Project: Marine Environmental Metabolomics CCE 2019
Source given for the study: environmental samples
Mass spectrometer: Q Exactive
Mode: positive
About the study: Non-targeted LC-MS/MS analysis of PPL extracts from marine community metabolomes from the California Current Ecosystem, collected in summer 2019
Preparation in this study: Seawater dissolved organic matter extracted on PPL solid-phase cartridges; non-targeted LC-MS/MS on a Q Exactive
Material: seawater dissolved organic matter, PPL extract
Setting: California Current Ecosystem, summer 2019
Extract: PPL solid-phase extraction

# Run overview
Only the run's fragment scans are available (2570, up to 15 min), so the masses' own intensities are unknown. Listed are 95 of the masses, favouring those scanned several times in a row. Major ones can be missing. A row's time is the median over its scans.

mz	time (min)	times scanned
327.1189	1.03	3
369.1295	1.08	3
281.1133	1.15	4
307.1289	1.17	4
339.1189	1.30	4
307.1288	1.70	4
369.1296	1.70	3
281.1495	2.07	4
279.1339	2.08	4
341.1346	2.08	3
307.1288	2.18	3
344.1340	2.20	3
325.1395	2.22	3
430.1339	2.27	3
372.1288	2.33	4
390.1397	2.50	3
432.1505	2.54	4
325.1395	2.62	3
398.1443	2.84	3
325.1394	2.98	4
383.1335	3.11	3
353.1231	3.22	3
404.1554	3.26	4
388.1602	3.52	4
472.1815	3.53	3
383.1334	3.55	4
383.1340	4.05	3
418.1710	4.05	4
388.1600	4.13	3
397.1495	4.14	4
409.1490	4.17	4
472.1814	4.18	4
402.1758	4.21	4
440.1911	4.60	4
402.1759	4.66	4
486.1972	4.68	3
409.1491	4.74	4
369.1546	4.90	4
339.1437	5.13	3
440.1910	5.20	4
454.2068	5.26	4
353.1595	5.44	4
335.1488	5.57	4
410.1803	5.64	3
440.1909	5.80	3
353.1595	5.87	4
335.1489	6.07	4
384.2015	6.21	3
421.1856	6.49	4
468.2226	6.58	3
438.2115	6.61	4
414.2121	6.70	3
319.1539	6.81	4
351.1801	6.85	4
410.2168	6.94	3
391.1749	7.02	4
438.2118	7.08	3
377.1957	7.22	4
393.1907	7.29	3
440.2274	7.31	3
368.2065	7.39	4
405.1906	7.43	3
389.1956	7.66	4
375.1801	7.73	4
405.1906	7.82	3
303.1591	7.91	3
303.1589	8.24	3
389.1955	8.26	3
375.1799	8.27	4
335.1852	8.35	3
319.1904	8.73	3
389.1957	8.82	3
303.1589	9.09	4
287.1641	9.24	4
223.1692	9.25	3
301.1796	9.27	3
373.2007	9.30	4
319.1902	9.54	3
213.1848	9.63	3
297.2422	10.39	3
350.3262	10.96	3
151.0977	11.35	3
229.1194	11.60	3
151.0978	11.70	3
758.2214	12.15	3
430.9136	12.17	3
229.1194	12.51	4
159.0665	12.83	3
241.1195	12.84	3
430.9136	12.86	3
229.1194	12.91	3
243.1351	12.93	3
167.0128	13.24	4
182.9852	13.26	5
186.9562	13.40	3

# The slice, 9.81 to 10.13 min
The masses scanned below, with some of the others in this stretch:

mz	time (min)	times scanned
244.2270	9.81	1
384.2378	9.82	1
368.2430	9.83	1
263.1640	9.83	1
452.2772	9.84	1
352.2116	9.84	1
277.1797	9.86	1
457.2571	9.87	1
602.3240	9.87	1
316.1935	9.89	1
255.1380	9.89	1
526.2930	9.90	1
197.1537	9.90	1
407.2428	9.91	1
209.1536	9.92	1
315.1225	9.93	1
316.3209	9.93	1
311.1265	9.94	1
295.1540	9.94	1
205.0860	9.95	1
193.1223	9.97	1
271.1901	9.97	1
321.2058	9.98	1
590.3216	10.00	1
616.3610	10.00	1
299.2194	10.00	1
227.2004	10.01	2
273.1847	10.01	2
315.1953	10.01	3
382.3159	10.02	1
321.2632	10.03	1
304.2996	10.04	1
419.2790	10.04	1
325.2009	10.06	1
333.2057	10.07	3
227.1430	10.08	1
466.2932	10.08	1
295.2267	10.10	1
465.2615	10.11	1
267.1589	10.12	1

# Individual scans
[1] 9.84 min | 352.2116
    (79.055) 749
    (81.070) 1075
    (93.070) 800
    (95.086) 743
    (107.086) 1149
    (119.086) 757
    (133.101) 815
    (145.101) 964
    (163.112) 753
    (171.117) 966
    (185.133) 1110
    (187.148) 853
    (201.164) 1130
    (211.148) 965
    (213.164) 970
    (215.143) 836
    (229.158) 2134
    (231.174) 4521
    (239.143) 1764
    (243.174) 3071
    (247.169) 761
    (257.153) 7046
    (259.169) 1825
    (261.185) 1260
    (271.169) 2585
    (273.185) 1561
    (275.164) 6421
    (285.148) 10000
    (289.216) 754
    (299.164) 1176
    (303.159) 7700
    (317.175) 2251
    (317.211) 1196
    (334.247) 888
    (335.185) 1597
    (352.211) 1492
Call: Ion C19H30NO5+, likely [M+NH4]+ of C19H26O5; structure open. (p = 1.00).
Assigned peaks: 352.211 C19H30NO5+ precursor | 335.185 C19H27O5+ | 317.175 C19H25O4+ | 303.159 C18H23O4+ | 299.164 C19H23O3+ | 285.148 C18H21O3+ | 275.164 C17H23O3+ | 257.153 C17H21O2+ | 247.169 C16H23O2+ | 243.174 C17H23O+ | 239.143 C17H19O+ | 231.174 C16H23O+ | 215.143 C15H19O+ | 213.164 C16H21+ | 211.148 C16H19+ | 201.164 C15H21+ | 187.148 C14H19+ | 185.133 C14H17+ | 163.112 C11H15O+ | 119.086 C9H11+ | 107.086 C8H11+ | 95.086 C7H11+ | 93.070 C7H9+ | 81.070 C6H9+ | 79.055 C6H7+

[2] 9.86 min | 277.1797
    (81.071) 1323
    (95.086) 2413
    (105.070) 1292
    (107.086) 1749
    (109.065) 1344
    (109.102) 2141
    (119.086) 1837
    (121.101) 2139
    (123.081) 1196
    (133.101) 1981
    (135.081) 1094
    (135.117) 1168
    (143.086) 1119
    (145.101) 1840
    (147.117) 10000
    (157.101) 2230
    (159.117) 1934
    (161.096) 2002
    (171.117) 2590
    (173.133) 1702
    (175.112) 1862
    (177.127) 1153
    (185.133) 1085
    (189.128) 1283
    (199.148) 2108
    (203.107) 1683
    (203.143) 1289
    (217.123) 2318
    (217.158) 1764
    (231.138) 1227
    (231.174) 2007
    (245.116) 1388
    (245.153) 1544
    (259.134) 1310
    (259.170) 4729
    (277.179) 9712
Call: The ion is C17H25O3+. (p = 1.00).
Assigned peaks: 277.179 C17H25O3+ precursor | 259.170 C17H23O2+ | 245.153 C16H21O2+ | 231.138 C15H19O2+ | 217.123 C14H17O2+ | 203.143 C14H19O+ | 203.107 C13H15O2+ | 199.148 C15H19+ | 189.128 C13H17O+ | 185.133 C14H17+ | 177.127 C12H17O+ | 175.112 C12H15O+ | 173.133 C13H17+ | 161.096 C11H13O+ | 147.117 C11H15+ | 143.086 C11H11+ | 135.117 C10H15+ | 135.081 C9H11O+ | 123.081 C8H11O+ | 121.101 C9H13+ | 119.086 C9H11+ | 109.102 C8H13+ | 109.065 C7H9O+ | 107.086 C8H11+ | 105.070 C8H9+ | 95.086 C7H11+ | 81.071 C6H9+

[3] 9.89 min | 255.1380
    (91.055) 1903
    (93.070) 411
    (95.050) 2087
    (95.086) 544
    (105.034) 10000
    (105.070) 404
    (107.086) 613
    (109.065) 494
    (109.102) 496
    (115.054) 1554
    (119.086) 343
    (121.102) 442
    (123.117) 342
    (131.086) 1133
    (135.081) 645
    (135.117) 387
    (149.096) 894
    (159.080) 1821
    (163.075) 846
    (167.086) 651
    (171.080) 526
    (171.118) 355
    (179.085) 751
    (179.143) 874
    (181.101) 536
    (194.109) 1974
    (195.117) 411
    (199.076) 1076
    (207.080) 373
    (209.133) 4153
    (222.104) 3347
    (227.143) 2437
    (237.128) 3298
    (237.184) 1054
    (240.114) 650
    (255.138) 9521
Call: The ion is C17H19O2+. (p = 1.00).
Assigned peaks: 255.138 C17H19O2+ precursor | 237.128 C17H17O+ | 227.143 C16H19O+ | 222.104 C16H14O+• | 209.133 C16H17+ | 199.076 C13H11O2+ | 195.117 C15H15+ | 194.109 C15H14+• | 181.101 C14H13+ | 179.085 C14H11+ | 171.080 C12H11O+ | 167.086 C13H11+ | 163.075 C10H11O2+ | 159.080 C11H11O+ | 149.096 C10H13O+ | 135.081 C9H11O+ | 131.086 C10H11+ | 121.102 C9H13+ | 115.054 C9H7+ | 109.102 C8H13+ | 109.065 C7H9O+ | 107.086 C8H11+ | 105.070 C8H9+ | 105.034 C7H5O+ | 95.086 C7H11+ | 95.050 C6H7O+ | 93.070 C7H9+ | 91.055 C7H7+

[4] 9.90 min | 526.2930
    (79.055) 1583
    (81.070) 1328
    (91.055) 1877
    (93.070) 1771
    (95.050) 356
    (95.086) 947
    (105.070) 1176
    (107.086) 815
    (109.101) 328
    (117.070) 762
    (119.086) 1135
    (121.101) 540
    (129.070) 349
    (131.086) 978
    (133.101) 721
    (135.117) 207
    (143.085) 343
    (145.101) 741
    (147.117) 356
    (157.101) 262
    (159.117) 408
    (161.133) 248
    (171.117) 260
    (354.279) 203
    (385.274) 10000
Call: Lipid: LPE 22:6 (C27H44NO7P, [M+H]+).
Assigned peaks: 385.274 C25H37O3+ | 131.086 C10H11+ | 121.101 C9H13+ | 119.086 C9H11+ | 117.070 C9H9+ | 107.086 C8H11+ | 105.070 C8H9+ | 95.086 C7H11+ | 93.070 C7H9+ | 91.055 C7H7+ | 81.070 C6H9+ | 79.055 C6H7+

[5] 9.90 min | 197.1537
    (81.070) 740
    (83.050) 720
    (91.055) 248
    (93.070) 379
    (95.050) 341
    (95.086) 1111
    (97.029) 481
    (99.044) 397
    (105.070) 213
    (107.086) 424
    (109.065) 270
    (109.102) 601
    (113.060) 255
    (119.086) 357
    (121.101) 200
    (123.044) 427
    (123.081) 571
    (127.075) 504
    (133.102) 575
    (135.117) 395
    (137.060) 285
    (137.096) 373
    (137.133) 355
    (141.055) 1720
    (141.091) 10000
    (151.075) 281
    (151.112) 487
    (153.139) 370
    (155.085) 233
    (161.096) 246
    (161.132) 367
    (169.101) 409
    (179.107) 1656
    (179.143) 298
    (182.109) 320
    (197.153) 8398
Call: The ion is C12H21O2+. (p = 1.00).
Assigned peaks: 197.153 C12H21O2+ precursor | 151.112 C10H15O+ | 141.091 C8H13O2+ | 127.075 C7H11O2+ | 123.081 C8H11O+ | 109.102 C8H13+ | 107.086 C8H11+ | 97.029 C5H5O2+ | 95.086 C7H11+ | 83.050 C5H7O+ | 81.070 C6H9+

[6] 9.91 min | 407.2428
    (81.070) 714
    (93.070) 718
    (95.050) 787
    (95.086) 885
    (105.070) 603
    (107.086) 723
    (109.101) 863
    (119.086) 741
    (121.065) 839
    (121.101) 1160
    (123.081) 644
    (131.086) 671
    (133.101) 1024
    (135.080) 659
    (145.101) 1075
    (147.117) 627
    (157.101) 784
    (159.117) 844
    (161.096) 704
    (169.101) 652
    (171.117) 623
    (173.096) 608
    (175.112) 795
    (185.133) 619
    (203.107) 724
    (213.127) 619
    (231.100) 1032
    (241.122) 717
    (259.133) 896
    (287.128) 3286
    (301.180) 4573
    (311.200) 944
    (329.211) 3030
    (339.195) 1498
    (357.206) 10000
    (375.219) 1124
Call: Ion C23H35O6+, likely [M+H]+ of C23H34O6; structure open. (p = 0.90).
Assigned peaks: 357.206 C22H29O4+ | 329.211 C21H29O3+ | 311.200 C21H27O2+ | 301.180 C19H25O3+ | 213.127 C15H17O+ | 203.107 C13H15O2+ | 185.133 C14H17+ | 175.112 C12H15O+ | 169.101 C13H13+ | 161.096 C11H13O+ | 147.117 C11H15+ | 135.080 C9H11O+ | 131.086 C10H11+ | 123.081 C8H11O+ | 121.101 C9H13+ | 121.065 C8H9O+ | 119.086 C9H11+ | 109.101 C8H13+ | 107.086 C8H11+ | 105.070 C8H9+ | 95.086 C7H11+ | 95.050 C6H7O+ | 93.070 C7H9+ | 81.070 C6H9+

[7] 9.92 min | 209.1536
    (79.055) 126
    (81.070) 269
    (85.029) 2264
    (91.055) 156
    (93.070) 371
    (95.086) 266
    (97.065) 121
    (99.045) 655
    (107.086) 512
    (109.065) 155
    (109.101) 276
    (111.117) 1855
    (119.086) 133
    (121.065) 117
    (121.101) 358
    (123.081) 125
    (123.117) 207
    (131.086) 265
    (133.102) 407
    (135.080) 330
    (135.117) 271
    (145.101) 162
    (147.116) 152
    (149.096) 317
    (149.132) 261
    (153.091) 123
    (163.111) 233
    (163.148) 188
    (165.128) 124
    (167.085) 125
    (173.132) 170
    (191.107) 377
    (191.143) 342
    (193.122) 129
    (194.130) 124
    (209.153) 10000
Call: The ion is C13H21O2+. (p = 1.00).
Assigned peaks: 209.153 C13H21O2+ precursor | 193.122 C12H17O2+ | 191.143 C13H19O+ | 173.132 C13H17+ | 165.128 C11H17O+ | 163.148 C12H19+ | 153.091 C9H13O2+ | 149.132 C11H17+ | 149.096 C10H13O+ | 135.117 C10H15+ | 135.080 C9H11O+ | 131.086 C10H11+ | 123.117 C9H15+ | 123.081 C8H11O+ | 121.101 C9H13+ | 121.065 C8H9O+ | 119.086 C9H11+ | 111.117 C8H15+ | 109.101 C8H13+ | 109.065 C7H9O+ | 107.086 C8H11+ | 99.045 C5H7O2+ | 97.065 C6H9O+ | 95.086 C7H11+ | 93.070 C7H9+ | 91.055 C7H7+ | 85.029 C4H5O2+ | 81.070 C6H9+ | 79.055 C6H7+

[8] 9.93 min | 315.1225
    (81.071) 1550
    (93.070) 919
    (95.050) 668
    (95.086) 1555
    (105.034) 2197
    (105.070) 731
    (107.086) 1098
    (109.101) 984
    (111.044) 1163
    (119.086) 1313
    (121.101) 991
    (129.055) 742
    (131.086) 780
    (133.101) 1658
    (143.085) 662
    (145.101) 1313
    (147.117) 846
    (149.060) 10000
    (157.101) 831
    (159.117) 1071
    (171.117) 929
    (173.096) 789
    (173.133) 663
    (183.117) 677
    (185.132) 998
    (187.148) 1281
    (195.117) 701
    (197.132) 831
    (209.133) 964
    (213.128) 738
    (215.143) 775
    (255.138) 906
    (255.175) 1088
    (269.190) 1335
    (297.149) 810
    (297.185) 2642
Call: [M+H]+ of C18H18O5; probably Diethylene glycol dibenzoate, O=C(OCCOCCOC(=O)c1ccccc1)c1ccccc1 or a near isomer. (p = 0.75).
Assigned peaks: 215.143 C15H19O+ | 213.128 C15H17O+ | 209.133 C16H17+ | 197.132 C15H17+ | 195.117 C15H15+ | 185.132 C14H17+ | 183.117 C14H15+ | 149.060 C9H9O2+ | 147.117 C11H15+ | 143.085 C11H11+ | 131.086 C10H11+ | 129.055 C6H9O3+ | 121.101 C9H13+ | 119.086 C9H11+ | 111.044 C6H7O2+ | 109.101 C8H13+ | 107.086 C8H11+ | 105.070 C8H9+ | 105.034 C7H5O+ | 95.086 C7H11+ | 95.050 C6H7O+ | 93.070 C7H9+ | 81.071 C6H9+
Chance of each structure for C18H18O5 [M+H]+: Diethylene glycol dibenzoate, O=C(OCCOCCOC(=O)c1ccccc1)c1ccccc1: 0.29 | not listed: 0.71

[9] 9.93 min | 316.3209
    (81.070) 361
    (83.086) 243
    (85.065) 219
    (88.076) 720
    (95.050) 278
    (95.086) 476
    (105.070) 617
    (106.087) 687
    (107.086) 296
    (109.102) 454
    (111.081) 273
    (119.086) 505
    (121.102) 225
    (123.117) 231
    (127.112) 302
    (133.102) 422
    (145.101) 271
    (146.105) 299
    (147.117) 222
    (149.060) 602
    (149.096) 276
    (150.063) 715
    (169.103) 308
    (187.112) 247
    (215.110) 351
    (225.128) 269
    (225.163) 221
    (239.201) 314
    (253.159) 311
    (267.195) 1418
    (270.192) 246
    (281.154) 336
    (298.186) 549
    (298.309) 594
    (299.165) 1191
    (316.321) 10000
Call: The ion is C19H42NO2+. This scan alone may not settle the call.

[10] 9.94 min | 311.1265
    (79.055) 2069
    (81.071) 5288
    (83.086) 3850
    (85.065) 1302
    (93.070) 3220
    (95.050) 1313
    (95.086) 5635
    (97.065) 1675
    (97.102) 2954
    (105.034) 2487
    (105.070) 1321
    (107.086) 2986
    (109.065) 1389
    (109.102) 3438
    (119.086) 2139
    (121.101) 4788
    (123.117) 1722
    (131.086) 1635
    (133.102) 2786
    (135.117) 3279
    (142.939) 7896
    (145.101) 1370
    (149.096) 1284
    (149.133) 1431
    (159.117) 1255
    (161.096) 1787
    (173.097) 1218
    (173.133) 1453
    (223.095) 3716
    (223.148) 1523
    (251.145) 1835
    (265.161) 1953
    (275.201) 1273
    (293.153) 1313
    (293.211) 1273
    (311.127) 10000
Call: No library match. Formula: undetermined. Fragments with one fitting formula: 173.133 C13H17+, 149.133 C11H17+, 149.096 C10H13O+, 135.117 C10H15+, 131.086 C10H11+, 123.117 C9H15+, 121.101 C9H13+, 119.086 C9H11+, 109.102 C8H13+, 109.065 C7H9O+, 107.086 C8H11+, 105.070 C8H9+, 97.102 C7H13+, 97.065 C6H9O+, 95.086 C7H11+, 95.050 C6H7O+, 93.070 C7H9+, 85.065 C5H9O+, 83.086 C6H11+, 81.071 C6H9+, 79.055 C6H7+.

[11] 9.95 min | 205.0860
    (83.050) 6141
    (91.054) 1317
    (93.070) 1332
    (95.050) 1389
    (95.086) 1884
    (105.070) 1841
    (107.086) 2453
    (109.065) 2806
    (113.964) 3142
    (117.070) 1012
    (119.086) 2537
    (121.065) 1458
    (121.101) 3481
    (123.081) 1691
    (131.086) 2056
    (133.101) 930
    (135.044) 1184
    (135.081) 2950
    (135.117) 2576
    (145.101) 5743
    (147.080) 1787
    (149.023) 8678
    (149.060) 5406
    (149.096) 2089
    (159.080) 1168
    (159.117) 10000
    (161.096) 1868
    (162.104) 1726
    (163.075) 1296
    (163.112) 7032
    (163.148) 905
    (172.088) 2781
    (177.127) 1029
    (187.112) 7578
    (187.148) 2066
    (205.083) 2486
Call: Ion formula probably C12H13O3+. (p = 0.80).
Assigned peaks: 163.075 C10H11O2+ | 161.096 C11H13O+ | 159.080 C11H11O+ | 149.096 C10H13O+ | 149.060 C9H9O2+ | 149.023 C8H5O3+ | 147.080 C10H11O+ | 135.081 C9H11O+ | 135.044 C8H7O2+ | 131.086 C10H11+ | 123.081 C8H11O+ | 121.101 C9H13+ | 121.065 C8H9O+ | 119.086 C9H11+ | 117.070 C9H9+ | 109.065 C7H9O+ | 107.086 C8H11+ | 105.070 C8H9+ | 95.050 C6H7O+ | 93.070 C7H9+ | 91.054 C7H7+ | 83.050 C5H7O+

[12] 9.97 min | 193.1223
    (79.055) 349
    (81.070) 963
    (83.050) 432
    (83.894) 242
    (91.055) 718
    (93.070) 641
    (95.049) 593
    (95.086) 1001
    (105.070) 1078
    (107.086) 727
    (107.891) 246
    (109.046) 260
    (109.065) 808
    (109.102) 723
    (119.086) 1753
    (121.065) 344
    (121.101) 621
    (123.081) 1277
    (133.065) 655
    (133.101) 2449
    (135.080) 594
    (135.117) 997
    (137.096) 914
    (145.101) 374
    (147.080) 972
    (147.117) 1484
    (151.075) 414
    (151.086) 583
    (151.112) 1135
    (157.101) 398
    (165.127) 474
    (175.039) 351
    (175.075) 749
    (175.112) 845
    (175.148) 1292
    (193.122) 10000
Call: The ion is C12H17O2+. (p = 1.00).
Assigned peaks: 193.122 C12H17O2+ precursor | 175.112 C12H15O+ | 165.127 C11H17O+ | 151.112 C10H15O+ | 151.075 C9H11O2+ | 147.117 C11H15+ | 147.080 C10H11O+ | 137.096 C9H13O+ | 135.117 C10H15+ | 135.080 C9H11O+ | 133.065 C9H9O+ | 123.081 C8H11O+ | 121.101 C9H13+ | 121.065 C8H9O+ | 119.086 C9H11+ | 109.102 C8H13+ | 109.065 C7H9O+ | 107.086 C8H11+ | 105.070 C8H9+ | 95.086 C7H11+ | 95.049 C6H7O+ | 93.070 C7H9+ | 91.055 C7H7+ | 83.050 C5H7O+ | 81.070 C6H9+ | 79.055 C6H7+
Chance of each structure for C12H18O3 [M+H-H2O]+: Jasmonic acid, CCC=CCC1C(=O)CCC1CC(=O)O: 0.18 | not listed: 0.82

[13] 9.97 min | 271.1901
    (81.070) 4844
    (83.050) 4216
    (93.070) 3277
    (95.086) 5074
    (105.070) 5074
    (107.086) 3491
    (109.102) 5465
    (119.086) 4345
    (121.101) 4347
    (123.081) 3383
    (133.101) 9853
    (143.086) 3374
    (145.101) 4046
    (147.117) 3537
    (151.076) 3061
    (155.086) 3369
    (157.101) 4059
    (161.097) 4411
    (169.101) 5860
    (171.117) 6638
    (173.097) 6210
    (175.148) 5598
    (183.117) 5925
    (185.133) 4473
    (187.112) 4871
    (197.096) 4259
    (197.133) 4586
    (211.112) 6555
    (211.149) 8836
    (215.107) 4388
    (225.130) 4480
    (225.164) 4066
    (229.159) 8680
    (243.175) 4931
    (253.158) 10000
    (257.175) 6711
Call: Ion formula probably C15H27O4+. (p = 0.82).
Assigned peaks: 257.175 C14H25O4+ | 187.112 C13H15O+ | 185.133 C14H17+ | 183.117 C14H15+ | 175.148 C13H19+ | 169.101 C13H13+ | 155.086 C12H11+ | 147.117 C11H15+ | 143.086 C11H11+ | 123.081 C8H11O+ | 121.101 C9H13+ | 119.086 C9H11+ | 109.102 C8H13+ | 107.086 C8H11+ | 105.070 C8H9+ | 95.086 C7H11+ | 93.070 C7H9+ | 83.050 C5H7O+ | 81.070 C6H9+

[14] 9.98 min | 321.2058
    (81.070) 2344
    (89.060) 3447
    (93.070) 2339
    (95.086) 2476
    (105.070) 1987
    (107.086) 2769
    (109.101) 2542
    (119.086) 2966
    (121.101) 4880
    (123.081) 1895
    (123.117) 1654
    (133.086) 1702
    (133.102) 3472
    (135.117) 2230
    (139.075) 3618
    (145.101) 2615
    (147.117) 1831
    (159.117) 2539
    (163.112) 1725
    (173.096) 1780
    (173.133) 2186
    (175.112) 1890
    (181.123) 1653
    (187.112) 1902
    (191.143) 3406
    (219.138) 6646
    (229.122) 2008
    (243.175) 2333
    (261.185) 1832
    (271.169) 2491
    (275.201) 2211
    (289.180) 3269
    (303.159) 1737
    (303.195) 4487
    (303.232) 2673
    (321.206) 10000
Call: Ion C19H29O4+, likely [M+H]+ of C19H28O4; structure open. (p = 0.84).
Assigned peaks: 321.206 C19H29O4+ precursor | 303.195 C19H27O3+ | 289.180 C18H25O3+ | 275.201 C18H27O2+ | 271.169 C18H23O2+ | 243.175 C17H23O+ | 219.138 C14H19O2+ | 191.143 C13H19O+ | 187.112 C13H15O+ | 181.123 C11H17O2+ | 175.112 C12H15O+ | 173.133 C13H17+ | 163.112 C11H15O+ | 147.117 C11H15+ | 139.075 C8H11O2+ | 135.117 C10H15+ | 123.117 C9H15+ | 123.081 C8H11O+ | 121.101 C9H13+ | 119.086 C9H11+ | 109.101 C8H13+ | 107.086 C8H11+ | 105.070 C8H9+ | 95.086 C7H11+ | 93.070 C7H9+ | 81.070 C6H9+

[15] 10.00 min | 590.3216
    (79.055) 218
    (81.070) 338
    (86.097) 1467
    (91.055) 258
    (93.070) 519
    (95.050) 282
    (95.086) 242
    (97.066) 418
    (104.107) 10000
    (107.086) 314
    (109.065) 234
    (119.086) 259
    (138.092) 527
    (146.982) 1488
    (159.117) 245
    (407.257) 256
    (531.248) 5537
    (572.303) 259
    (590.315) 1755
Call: Tentatively the lipid LPC 22:6 (C30H50NO7P, [M+Na]+). (p = 0.67).
Assigned peaks: 531.248 C27H41NaO7P+ | 146.982 C2H5NaO4P+ | 138.092 C8H12NO+ | 104.107 C5H14NO+ | 97.066 C6H9O+ | 93.070 C7H9+ | 86.097 C5H12N+

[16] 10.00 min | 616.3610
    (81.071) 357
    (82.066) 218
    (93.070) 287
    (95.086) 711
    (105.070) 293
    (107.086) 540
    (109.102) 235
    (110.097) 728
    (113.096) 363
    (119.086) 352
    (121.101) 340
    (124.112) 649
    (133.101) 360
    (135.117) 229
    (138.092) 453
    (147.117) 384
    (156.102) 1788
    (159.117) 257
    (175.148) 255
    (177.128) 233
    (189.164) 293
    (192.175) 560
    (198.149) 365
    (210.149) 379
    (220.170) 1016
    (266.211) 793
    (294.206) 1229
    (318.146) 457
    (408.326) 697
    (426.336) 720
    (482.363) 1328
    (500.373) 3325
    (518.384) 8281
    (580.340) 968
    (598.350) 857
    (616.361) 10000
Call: Ion formula probably C31H55NO9P+. Another ion of the same compound would help confirm this. (p = 0.68).
Assigned peaks: 616.361 C31H55NO9P+ precursor | 598.350 C31H53NO8P+ | 580.340 C31H51NO7P+ | 518.384 C31H52NO5+ | 426.336 C21H49NO5P+ | 294.206 C17H28NO3+ | 266.211 C16H28NO2+ | 220.170 C14H22NO+ | 210.149 C12H20NO2+ | 198.149 C11H20NO2+ | 192.175 C13H22N+ | 156.102 C8H14NO2+ | 147.117 C11H15+ | 138.092 C8H12NO+ | 124.112 C8H14N+ | 121.101 C9H13+ | 119.086 C9H11+ | 113.096 C7H13O+ | 110.097 C7H12N+ | 107.086 C8H11+ | 95.086 C7H11+ | 81.071 C6H9+

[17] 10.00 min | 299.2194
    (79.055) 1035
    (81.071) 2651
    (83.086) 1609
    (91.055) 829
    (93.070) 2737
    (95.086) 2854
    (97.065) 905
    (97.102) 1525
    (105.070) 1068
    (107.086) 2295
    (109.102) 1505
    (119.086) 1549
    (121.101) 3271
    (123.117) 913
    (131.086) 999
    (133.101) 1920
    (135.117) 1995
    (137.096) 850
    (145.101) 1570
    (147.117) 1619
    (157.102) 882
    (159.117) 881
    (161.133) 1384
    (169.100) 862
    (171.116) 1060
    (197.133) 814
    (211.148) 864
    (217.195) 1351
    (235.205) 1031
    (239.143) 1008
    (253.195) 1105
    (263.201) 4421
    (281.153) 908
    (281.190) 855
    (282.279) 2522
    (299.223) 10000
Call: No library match. Formula: undetermined. Fragments with one fitting formula: 97.102 C7H13+, 97.065 C6H9O+, 95.086 C7H11+, 93.070 C7H9+, 91.055 C7H7+, 83.086 C6H11+, 81.071 C6H9+, 79.055 C6H7+.

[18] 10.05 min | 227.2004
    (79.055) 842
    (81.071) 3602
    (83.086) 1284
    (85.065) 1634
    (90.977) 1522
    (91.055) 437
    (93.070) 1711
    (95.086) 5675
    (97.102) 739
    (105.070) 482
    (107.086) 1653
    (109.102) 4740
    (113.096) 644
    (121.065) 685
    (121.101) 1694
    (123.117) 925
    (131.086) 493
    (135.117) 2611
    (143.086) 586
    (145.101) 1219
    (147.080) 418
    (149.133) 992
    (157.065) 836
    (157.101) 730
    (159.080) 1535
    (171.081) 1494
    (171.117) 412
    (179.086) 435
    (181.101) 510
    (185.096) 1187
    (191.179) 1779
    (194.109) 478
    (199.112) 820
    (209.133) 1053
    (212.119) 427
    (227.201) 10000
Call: Ion C14H27O2+, likely [M+H]+ of C14H26O2; structure open. (p = 0.91).
Assigned peaks: 227.201 C14H27O2+ precursor | 191.179 C14H23+ | 149.133 C11H17+ | 123.117 C9H15+ | 121.101 C9H13+ | 113.096 C7H13O+ | 109.102 C8H13+ | 107.086 C8H11+ | 105.070 C8H9+ | 97.102 C7H13+ | 95.086 C7H11+ | 93.070 C7H9+ | 91.055 C7H7+ | 85.065 C5H9O+ | 83.086 C6H11+ | 81.071 C6H9+ | 79.055 C6H7+
Chance of each structure for C14H26O2 [M+H]+: 14-hydroxytetradec-9-en-2-one, CC(=O)CCCCCCC=CCCCCO: 0.12 | not listed: 0.88

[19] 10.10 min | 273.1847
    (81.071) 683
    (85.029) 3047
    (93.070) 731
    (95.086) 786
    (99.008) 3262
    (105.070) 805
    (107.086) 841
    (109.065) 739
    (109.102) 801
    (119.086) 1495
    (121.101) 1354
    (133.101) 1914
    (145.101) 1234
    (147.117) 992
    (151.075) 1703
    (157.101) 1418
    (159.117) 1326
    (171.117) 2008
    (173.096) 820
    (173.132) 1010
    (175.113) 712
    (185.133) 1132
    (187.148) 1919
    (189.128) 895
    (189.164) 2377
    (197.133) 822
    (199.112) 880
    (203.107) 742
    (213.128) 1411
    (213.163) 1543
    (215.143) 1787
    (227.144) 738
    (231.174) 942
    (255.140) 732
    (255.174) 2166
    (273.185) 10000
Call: The ion is C18H25O2+. (p = 0.99).
Assigned peaks: 273.185 C18H25O2+ precursor | 255.174 C18H23O+ | 231.174 C16H23O+ | 227.144 C16H19O+ | 215.143 C15H19O+ | 213.163 C16H21+ | 213.128 C15H17O+ | 203.107 C13H15O2+ | 199.112 C14H15O+ | 197.133 C15H17+ | 189.164 C14H21+ | 189.128 C13H17O+ | 187.148 C14H19+ | 185.133 C14H17+ | 175.113 C12H15O+ | 173.132 C13H17+ | 151.075 C9H11O2+ | 147.117 C11H15+ | 121.101 C9H13+ | 119.086 C9H11+ | 109.102 C8H13+ | 109.065 C7H9O+ | 107.086 C8H11+ | 105.070 C8H9+ | 95.086 C7H11+ | 93.070 C7H9+ | 85.029 C4H5O2+ | 81.071 C6H9+

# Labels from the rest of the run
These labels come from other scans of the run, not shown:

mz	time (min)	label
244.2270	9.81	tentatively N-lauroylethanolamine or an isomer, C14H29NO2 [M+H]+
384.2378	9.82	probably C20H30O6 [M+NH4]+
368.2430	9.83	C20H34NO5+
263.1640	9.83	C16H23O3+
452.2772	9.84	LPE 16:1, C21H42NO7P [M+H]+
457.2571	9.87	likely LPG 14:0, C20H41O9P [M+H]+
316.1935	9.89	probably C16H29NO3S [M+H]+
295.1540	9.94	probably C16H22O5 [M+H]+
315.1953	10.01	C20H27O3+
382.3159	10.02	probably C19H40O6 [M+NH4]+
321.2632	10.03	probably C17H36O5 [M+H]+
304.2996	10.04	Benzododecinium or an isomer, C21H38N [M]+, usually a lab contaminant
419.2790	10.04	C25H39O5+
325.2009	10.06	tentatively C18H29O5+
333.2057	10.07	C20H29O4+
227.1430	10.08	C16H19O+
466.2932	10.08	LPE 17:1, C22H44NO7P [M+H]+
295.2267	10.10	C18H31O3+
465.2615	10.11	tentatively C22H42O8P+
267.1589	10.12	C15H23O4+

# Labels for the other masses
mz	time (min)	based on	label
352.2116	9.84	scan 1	probably C19H26O5 [M+NH4]+
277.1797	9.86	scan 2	C17H25O3+
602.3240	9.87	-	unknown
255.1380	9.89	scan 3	C17H19O2+
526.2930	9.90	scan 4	LPE 22:6, C27H44NO7P [M+H]+
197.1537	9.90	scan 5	C12H21O2+
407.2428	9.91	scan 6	probably C23H34O6 [M+H]+
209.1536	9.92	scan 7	C13H21O2+
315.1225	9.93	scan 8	likely Diethylene glycol dibenzoate or an isomer, C18H18O5 [M+H]+, usually a lab contaminant
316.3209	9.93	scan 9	probably C19H42NO2+
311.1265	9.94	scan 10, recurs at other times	unknown (perhaps background, or a peak's tail)
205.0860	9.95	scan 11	tentatively C12H13O3+
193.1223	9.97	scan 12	C12H17O2+
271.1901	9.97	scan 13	tentatively C15H27O4+
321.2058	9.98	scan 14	probably C19H28O4 [M+H]+
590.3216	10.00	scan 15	tentatively LPC 22:6, C30H50NO7P [M+Na]+
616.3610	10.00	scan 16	tentatively C31H55NO9P+
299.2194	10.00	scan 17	unknown
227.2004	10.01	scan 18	probably C14H26O2 [M+H]+
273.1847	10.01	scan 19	C18H25O2+